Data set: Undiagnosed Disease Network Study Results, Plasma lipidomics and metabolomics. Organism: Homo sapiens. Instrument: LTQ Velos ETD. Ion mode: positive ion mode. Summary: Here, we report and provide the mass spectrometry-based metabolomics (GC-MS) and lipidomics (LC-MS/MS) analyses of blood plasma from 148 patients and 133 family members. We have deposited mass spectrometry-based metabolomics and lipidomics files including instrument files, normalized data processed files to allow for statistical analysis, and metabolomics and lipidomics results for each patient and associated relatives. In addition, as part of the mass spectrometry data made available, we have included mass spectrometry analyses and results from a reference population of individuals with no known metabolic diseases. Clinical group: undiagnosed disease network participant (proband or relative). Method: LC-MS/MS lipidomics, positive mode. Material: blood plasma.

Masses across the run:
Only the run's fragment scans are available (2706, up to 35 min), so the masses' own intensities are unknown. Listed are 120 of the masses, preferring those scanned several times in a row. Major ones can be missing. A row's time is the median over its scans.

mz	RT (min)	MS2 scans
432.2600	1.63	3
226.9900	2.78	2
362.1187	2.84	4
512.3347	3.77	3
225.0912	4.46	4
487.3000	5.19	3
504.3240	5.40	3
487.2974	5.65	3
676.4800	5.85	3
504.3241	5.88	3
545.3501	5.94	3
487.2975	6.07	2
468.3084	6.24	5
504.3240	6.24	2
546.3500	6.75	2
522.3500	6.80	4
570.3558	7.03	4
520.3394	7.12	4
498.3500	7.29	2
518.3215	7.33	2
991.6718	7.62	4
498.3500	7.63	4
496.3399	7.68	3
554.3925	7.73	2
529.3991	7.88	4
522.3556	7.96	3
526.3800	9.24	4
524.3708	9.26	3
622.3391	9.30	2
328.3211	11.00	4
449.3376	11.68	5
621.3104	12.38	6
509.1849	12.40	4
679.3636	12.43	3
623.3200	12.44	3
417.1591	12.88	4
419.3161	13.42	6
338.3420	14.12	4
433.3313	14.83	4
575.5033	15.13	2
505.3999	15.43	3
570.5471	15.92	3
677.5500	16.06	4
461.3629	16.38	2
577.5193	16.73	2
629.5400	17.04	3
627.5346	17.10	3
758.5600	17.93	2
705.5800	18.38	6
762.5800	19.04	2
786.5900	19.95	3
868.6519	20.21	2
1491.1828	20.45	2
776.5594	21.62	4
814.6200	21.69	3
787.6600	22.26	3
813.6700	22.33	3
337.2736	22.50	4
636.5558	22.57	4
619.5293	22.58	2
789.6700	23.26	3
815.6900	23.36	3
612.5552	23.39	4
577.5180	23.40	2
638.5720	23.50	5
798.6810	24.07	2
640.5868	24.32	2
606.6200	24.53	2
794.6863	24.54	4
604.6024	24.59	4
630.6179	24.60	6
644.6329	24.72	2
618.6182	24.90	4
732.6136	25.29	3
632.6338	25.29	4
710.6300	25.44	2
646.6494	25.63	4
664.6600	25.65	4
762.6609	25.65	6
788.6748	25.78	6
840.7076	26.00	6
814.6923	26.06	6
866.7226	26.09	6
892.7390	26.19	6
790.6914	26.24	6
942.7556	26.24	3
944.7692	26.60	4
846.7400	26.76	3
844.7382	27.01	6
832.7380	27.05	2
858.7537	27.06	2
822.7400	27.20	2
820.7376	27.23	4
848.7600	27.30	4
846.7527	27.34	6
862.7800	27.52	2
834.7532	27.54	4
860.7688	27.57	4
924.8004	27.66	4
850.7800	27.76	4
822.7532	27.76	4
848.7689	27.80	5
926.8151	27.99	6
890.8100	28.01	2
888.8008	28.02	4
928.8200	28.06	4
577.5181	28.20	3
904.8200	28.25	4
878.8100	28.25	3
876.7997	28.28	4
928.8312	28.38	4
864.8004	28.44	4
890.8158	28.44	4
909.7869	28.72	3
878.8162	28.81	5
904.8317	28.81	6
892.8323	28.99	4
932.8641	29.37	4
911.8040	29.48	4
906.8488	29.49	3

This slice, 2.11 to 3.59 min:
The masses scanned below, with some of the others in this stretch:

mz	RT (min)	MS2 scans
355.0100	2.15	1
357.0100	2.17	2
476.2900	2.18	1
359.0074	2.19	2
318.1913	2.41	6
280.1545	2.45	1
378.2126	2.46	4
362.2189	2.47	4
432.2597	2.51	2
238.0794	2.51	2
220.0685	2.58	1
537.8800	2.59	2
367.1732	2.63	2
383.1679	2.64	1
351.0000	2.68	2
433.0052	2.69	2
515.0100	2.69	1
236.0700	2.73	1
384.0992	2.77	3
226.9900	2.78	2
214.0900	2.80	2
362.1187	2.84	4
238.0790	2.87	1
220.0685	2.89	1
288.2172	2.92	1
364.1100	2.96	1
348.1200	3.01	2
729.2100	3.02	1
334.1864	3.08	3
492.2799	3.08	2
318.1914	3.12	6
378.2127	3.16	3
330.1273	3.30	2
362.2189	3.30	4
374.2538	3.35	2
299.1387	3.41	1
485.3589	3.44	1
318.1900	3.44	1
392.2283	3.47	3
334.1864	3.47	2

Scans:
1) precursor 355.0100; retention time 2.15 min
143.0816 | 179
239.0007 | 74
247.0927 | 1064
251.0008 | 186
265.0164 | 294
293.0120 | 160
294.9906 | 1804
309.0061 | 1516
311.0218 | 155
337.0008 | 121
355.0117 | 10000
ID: Mass differences fit CH2O2 to 309.0061. Fragments with one fitting formula: 143.0816 C6H11N2O2+.

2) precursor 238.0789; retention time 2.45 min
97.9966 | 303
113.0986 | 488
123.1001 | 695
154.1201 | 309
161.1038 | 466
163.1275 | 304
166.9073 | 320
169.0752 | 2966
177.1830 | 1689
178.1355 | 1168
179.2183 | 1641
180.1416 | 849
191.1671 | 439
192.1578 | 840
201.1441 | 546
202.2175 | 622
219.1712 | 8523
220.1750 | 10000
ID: Ion formula probably C11H10F2N3O+. This scan alone may not settle the call.

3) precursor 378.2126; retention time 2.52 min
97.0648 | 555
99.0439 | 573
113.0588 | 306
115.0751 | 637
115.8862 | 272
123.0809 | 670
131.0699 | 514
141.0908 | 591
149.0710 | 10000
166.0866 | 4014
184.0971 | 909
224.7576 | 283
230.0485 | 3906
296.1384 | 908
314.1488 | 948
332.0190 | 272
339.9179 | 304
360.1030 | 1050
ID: Ion formula probably C17H32NO8+. This ion alone may not settle the call. Some main peaks are unassigned, so the spectrum may be mixed.

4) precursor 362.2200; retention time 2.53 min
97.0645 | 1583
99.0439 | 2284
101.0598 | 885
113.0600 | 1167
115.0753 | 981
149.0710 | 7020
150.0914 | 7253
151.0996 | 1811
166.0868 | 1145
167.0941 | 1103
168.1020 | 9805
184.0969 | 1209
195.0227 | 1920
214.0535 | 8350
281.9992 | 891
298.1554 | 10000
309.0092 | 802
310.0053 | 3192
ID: Fragments with one fitting formula: 150.0914 C9H12NO+, 115.0753 C6H11O2+, 113.0600 C6H9O2+, 101.0598 C5H9O2+.

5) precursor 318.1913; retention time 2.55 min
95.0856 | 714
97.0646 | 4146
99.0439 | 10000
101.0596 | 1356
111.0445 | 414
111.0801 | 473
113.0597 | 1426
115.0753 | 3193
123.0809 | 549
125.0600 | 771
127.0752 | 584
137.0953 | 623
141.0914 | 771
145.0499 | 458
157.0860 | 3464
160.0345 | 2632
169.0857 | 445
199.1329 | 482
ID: C15H28NO6+; most likely C15H24O6 as [M+NH4]+. No structure assigned. (p = 0.87).
Possible structures for C15H24O6 [M+NH4]+ (probability): CC=COC1C(C2COC(C)(C)O2)OC2OC(C)(C)OC21 11%; other 89%
Peak assignments: 95.0856 C7H11+; 97.0646 C6H9O+; 99.0439 C5H7O2+; 101.0596 C5H9O2+; 111.0445 C6H7O2+; 111.0801 C7H11O+; 113.0597 C6H9O2+; 115.0753 C6H11O2+; 123.0809 C8H11O+; 125.0600 C7H9O2+; 127.0752 C7H11O2+; 137.0953 C9H13O+; 141.0914 C8H13O2+; 145.0499 C6H9O4+; 157.0860 C8H13O3+; 169.0857 C9H13O3+; 199.1329 C11H19O3+

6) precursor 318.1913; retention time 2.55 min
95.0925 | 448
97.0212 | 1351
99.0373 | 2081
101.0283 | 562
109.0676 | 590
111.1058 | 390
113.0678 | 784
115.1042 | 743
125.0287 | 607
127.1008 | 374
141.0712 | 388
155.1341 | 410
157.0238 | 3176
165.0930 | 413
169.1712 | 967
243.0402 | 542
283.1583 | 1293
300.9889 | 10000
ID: Composition C15H28NO6+; not identified further. This scan alone may not settle the call. Some main peaks are unassigned, so the spectrum may be mixed.

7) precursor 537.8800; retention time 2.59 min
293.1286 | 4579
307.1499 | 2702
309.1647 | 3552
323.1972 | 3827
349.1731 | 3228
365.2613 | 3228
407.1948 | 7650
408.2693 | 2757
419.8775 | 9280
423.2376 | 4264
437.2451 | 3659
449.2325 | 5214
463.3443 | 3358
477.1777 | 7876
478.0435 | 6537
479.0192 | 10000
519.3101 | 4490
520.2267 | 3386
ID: Reads as inorganic or metal-containing ion. This scan alone may not settle the call. (p = 0.78)

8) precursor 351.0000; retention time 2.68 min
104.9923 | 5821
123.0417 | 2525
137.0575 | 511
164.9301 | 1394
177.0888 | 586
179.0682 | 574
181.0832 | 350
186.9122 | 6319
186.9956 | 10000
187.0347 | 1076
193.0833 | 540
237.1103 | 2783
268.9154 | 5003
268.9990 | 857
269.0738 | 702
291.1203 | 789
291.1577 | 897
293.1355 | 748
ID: Reads as salt cluster ion (C8H12O8Na5+). This scan alone may not settle the call. (p = 0.84)

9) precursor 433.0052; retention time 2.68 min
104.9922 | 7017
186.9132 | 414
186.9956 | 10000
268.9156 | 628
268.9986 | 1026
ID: Reads as salt cluster ion (C10H15O10Na6+). (p = 0.87)

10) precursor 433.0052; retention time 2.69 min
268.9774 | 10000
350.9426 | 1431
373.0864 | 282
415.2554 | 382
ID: Reads as inorganic or metal-containing ion. (p = 0.80)

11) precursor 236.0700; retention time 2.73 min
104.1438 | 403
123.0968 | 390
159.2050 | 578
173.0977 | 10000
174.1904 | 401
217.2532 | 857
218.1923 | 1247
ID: Composition C10H15NNaO2S+; not identified further. This ion alone may not settle the call.

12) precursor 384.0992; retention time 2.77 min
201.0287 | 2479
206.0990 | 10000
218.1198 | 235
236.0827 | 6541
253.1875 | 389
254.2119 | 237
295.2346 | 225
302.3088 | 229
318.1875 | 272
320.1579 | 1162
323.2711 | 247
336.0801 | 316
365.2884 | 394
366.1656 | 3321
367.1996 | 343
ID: Likely Omeprazole sulfone, COc1ccc2nc(S(=O)(=O)Cc3ncc(C)c(OC)c3C)[nH]c2c1 (C17H19N3O4S, [M+Na]+). (p = 0.76). Class: Benzimidazoles. This scan alone may not settle the call.
Possible structures for C17H19N3O4S [M+Na]+ (probability): Omeprazole sulfone, COc1ccc2nc(S(=O)(=O)Cc3ncc(C)c(OC)c3C)[nH]c2c1 76%; 5-hydroxyomeprazole, COc1ccc2nc([S+]([O-])Cc3ncc(CO)c(OC)c3C)[nH]c2c1 4%; other 20%
Peak assignments: 206.0990 C12H16NS+

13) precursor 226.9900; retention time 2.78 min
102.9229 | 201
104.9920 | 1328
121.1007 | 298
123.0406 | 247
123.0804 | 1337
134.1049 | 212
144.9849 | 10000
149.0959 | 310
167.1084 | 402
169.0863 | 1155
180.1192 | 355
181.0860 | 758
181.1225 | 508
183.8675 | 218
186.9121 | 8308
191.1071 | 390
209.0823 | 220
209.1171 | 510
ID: Reads as inorganic or metal-containing ion. (p = 0.80)

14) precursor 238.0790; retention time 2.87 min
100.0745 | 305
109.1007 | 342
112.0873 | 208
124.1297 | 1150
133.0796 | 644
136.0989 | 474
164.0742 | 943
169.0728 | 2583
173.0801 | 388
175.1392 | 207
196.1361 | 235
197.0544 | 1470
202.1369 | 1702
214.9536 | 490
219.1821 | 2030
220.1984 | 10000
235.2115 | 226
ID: Ion formula probably C11H10F2N3O+. This scan alone may not settle the call.

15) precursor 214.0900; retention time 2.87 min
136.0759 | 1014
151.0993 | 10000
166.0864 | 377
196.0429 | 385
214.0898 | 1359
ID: C10H16NO2S+; most likely C10H15NO2S as [M+H]+. No structure assigned. (p = 0.86). Class: Pyridines and derivatives. This scan alone may not settle the call.
Possible structures for C10H15NO2S [M+H]+ (probability): 4-methoxy-3,5-dimethyl-2-(methylsulfinylmethyl)pyridine, COc1c(C)cnc(CS(C)=O)c1C 12%; other 88%
Peak assignments: 136.0759 C8H10NO+; 151.0993 C9H13NO+•; 214.0898 C10H16NO2S+ precursor

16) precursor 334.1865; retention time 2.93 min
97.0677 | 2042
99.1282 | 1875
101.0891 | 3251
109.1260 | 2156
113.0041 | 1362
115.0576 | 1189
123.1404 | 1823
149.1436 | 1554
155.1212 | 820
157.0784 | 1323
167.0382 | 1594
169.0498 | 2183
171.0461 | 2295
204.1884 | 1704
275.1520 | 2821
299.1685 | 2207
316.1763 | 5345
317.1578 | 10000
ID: Mass differences fit H2O to 316.1763.

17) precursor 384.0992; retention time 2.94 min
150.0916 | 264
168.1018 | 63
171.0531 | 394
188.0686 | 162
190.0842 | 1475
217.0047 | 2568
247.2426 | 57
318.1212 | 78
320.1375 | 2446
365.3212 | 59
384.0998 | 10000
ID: Likely Omeprazole sulfone, COc1ccc2nc(S(=O)(=O)Cc3ncc(C)c(OC)c3C)[nH]c2c1 (C17H19N3O4S, [M+Na]+). (p = 0.88). Class: Benzimidazoles.
Possible structures for C17H19N3O4S [M+Na]+ (probability): Omeprazole sulfone, COc1ccc2nc(S(=O)(=O)Cc3ncc(C)c(OC)c3C)[nH]c2c1 88%; 5-hydroxyomeprazole, COc1ccc2nc([S+]([O-])Cc3ncc(CO)c(OC)c3C)[nH]c2c1 5%; other 7%
Peak assignments: 150.0916 C9H12NO+ (piece *Cc1ncc(C)c(OC)c1C); 171.0531 C8H8N2NaO+; 188.0686 C9H11NNaO2+; 190.0842 C9H13NNaO2+; 217.0047 C8H6N2NaO2S+; 320.1375 C17H19N3NaO2+; 384.0998 C17H19N3NaO4S+ precursor

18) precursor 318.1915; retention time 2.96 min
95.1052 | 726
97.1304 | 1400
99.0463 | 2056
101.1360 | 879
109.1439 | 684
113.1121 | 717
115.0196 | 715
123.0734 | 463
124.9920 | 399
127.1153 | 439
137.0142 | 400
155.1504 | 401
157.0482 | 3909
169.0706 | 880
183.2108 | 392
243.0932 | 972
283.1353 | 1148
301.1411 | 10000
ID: Composition C15H28NO6+; not identified further. This scan alone may not settle the call. Some main peaks are unassigned, so the spectrum may be mixed.

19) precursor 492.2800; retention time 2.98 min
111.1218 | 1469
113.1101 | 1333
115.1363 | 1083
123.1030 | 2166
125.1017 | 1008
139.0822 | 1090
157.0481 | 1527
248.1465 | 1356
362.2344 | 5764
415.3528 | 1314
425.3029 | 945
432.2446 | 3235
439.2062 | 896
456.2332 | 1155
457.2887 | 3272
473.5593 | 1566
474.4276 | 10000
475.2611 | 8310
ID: Composition C23H42NO10+; not identified further. This scan alone may not settle the call.

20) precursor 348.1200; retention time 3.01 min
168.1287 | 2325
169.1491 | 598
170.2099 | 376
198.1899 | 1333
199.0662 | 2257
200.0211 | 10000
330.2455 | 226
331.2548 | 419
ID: Ion formula probably C19H19NNaO4+. This scan alone may not settle the call. Some main peaks are unassigned, so the spectrum may be mixed.

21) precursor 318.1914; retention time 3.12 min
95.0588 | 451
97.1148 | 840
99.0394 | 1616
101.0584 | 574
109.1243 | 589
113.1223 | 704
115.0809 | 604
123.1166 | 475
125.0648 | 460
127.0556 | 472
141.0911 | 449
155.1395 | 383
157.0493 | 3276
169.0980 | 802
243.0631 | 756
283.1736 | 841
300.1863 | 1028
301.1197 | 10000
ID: Composition C15H28NO6+; not identified further. This scan alone may not settle the call. Some main peaks are unassigned, so the spectrum may be mixed.

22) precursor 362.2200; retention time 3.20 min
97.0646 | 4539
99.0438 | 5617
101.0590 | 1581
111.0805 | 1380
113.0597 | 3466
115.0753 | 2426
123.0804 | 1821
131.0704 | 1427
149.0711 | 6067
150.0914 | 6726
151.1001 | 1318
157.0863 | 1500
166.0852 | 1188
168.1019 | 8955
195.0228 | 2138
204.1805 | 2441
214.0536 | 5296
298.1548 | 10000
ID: Fragments with one fitting formula: 157.0863 C8H13O3+, 150.0914 C9H12NO+, 131.0704 C6H11O3+, 123.0804 C8H11O+, 115.0753 C6H11O2+, 113.0597 C6H9O2+, 111.0805 C7H11O+.

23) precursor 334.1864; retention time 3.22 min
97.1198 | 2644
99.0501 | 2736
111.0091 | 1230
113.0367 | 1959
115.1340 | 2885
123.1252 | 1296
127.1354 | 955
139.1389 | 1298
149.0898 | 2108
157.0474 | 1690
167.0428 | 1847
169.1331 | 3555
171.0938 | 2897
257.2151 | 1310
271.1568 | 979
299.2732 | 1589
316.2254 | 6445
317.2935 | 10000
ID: Ion formula probably C15H28NO7+. This scan alone may not settle the call. Some main peaks are unassigned, so the spectrum may be mixed.

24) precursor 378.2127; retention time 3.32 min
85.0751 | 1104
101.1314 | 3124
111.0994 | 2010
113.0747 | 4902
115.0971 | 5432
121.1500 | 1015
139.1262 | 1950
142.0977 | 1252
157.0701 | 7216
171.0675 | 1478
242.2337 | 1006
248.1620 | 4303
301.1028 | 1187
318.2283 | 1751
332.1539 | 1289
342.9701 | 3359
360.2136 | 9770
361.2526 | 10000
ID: Ion formula probably C17H32NO8+. This scan alone may not settle the call.

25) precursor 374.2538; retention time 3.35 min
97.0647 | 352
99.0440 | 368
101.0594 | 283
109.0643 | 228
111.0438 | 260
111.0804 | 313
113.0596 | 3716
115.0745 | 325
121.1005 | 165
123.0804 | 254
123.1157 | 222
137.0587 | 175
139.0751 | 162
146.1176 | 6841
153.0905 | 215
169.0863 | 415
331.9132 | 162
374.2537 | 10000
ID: Formula candidates: C19H36NO6+, score 0.79. Under C19H36NO6+: fragments: 169.0863 C9H13O3+, 146.1176 C7H16NO2+, 115.0745 C6H11O2+, 113.0596 C6H9O2+, 111.0804 C7H11O+, 101.0594 C5H9O2+, 99.0440 C5H7O2+, 97.0647 C6H9O+.

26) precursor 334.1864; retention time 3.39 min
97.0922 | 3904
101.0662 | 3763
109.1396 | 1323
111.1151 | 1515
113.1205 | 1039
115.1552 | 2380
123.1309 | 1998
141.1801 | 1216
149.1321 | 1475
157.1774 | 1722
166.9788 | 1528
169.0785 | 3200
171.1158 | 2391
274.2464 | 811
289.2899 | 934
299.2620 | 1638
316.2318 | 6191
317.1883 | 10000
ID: Composition C15H28NO7+; not identified further. This scan alone may not settle the call. Some main peaks are unassigned, so the spectrum may be mixed.

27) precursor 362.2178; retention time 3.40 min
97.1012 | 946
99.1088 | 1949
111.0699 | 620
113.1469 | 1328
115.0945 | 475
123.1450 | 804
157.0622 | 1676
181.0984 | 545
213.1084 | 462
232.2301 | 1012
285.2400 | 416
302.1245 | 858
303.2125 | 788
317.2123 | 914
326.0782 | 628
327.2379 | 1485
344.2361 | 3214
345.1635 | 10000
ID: Ion formula probably C17H32NO7+. This scan alone may not settle the call.

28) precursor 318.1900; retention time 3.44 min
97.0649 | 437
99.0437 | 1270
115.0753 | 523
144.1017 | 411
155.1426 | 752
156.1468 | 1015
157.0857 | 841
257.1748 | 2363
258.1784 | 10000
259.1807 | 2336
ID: Composition C15H28NO6+; not identified further. This scan alone may not settle the call.

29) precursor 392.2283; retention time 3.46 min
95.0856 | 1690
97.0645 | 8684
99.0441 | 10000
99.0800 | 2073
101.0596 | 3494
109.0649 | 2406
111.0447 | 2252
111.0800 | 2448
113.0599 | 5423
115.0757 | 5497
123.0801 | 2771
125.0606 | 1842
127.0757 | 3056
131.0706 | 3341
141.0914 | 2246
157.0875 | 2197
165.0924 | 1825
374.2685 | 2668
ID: Ion formula probably C18H34NO8+. (p = 0.64).
Peak assignments: 95.0856 C7H11+; 97.0645 C6H9O+; 99.0441 C5H7O2+; 99.0800 C6H11O+; 101.0596 C5H9O2+; 109.0649 C7H9O+; 111.0447 C6H7O2+; 111.0800 C7H11O+; 113.0599 C6H9O2+; 115.0757 C6H11O2+; 123.0801 C8H11O+; 125.0606 C7H9O2+; 127.0757 C7H11O2+; 131.0706 C6H11O3+; 141.0914 C8H13O2+

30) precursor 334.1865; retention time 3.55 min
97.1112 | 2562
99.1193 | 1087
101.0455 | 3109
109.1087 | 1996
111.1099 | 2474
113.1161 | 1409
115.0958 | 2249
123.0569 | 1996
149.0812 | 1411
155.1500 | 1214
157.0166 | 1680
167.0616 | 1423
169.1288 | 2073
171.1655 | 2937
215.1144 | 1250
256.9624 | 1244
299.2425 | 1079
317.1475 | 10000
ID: Ion formula probably C15H28NO7+. This scan alone may not settle the call.

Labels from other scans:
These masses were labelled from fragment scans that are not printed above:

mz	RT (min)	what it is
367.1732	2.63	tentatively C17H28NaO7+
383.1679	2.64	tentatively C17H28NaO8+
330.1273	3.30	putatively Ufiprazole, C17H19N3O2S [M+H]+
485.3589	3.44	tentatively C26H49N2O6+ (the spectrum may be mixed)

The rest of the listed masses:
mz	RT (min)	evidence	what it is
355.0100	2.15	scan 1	unknown
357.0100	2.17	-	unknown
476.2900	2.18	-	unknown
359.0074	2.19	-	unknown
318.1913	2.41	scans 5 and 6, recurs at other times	probably C15H24O6 [M+NH4]+ (perhaps background, or a peak's tail)
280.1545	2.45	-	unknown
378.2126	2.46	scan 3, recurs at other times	tentatively C17H32NO8+ (the spectrum may be mixed) (perhaps background, or a peak's tail)
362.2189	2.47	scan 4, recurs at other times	unknown (perhaps background, or a peak's tail)
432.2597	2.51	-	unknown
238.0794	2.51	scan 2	tentatively C11H10F2N3O+
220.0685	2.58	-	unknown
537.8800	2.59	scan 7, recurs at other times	probably an inorganic or metal-containing ion (perhaps background, or a peak's tail)
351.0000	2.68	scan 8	probably a salt cluster ion
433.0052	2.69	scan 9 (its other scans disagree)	probably a salt cluster ion
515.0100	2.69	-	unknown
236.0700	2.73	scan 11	probably C10H15NNaO2S+
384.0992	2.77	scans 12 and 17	likely Omeprazole sulfone, C17H19N3O4S [M+Na]+
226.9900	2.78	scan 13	probably an inorganic or metal-containing ion
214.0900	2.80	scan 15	probably C10H15NO2S [M+H]+
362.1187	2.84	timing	probably [M+H]+ of the molecule that gives 384.0992 (likely Omeprazole sulfone)
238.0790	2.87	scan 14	tentatively C11H10F2N3O+
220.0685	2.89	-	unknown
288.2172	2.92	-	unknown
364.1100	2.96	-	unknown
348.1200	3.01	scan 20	tentatively C19H19NNaO4+ (the spectrum may be mixed)
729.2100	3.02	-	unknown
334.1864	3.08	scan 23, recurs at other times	tentatively C15H28NO7+ (the spectrum may be mixed) (perhaps background, or a peak's tail)
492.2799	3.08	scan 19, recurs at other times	probably C23H42NO10+ (perhaps background, or a peak's tail)
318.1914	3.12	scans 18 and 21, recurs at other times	probably C15H28NO6+ (the spectrum may be mixed) (perhaps background, or a peak's tail)
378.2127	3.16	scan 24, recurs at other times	tentatively C17H32NO8+ (perhaps background, or a peak's tail)
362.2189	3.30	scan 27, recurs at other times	tentatively C17H32NO7+ (perhaps background, or a peak's tail)
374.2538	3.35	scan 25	unknown
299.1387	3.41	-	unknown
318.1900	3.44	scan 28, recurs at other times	probably C15H28NO6+ (perhaps background, or a peak's tail)
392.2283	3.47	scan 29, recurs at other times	tentatively C18H34NO8+ (perhaps background, or a peak's tail)
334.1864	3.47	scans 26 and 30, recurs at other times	probably C15H28NO7+ (the spectrum may be mixed) (perhaps background, or a peak's tail)

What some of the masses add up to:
- At 2.77 min, 2 masses probably come from one molecule, likely Omeprazole sulfone (C17H19N3O4S): 384.0992 [M+Na]+ and 362.1187 [M+H]+.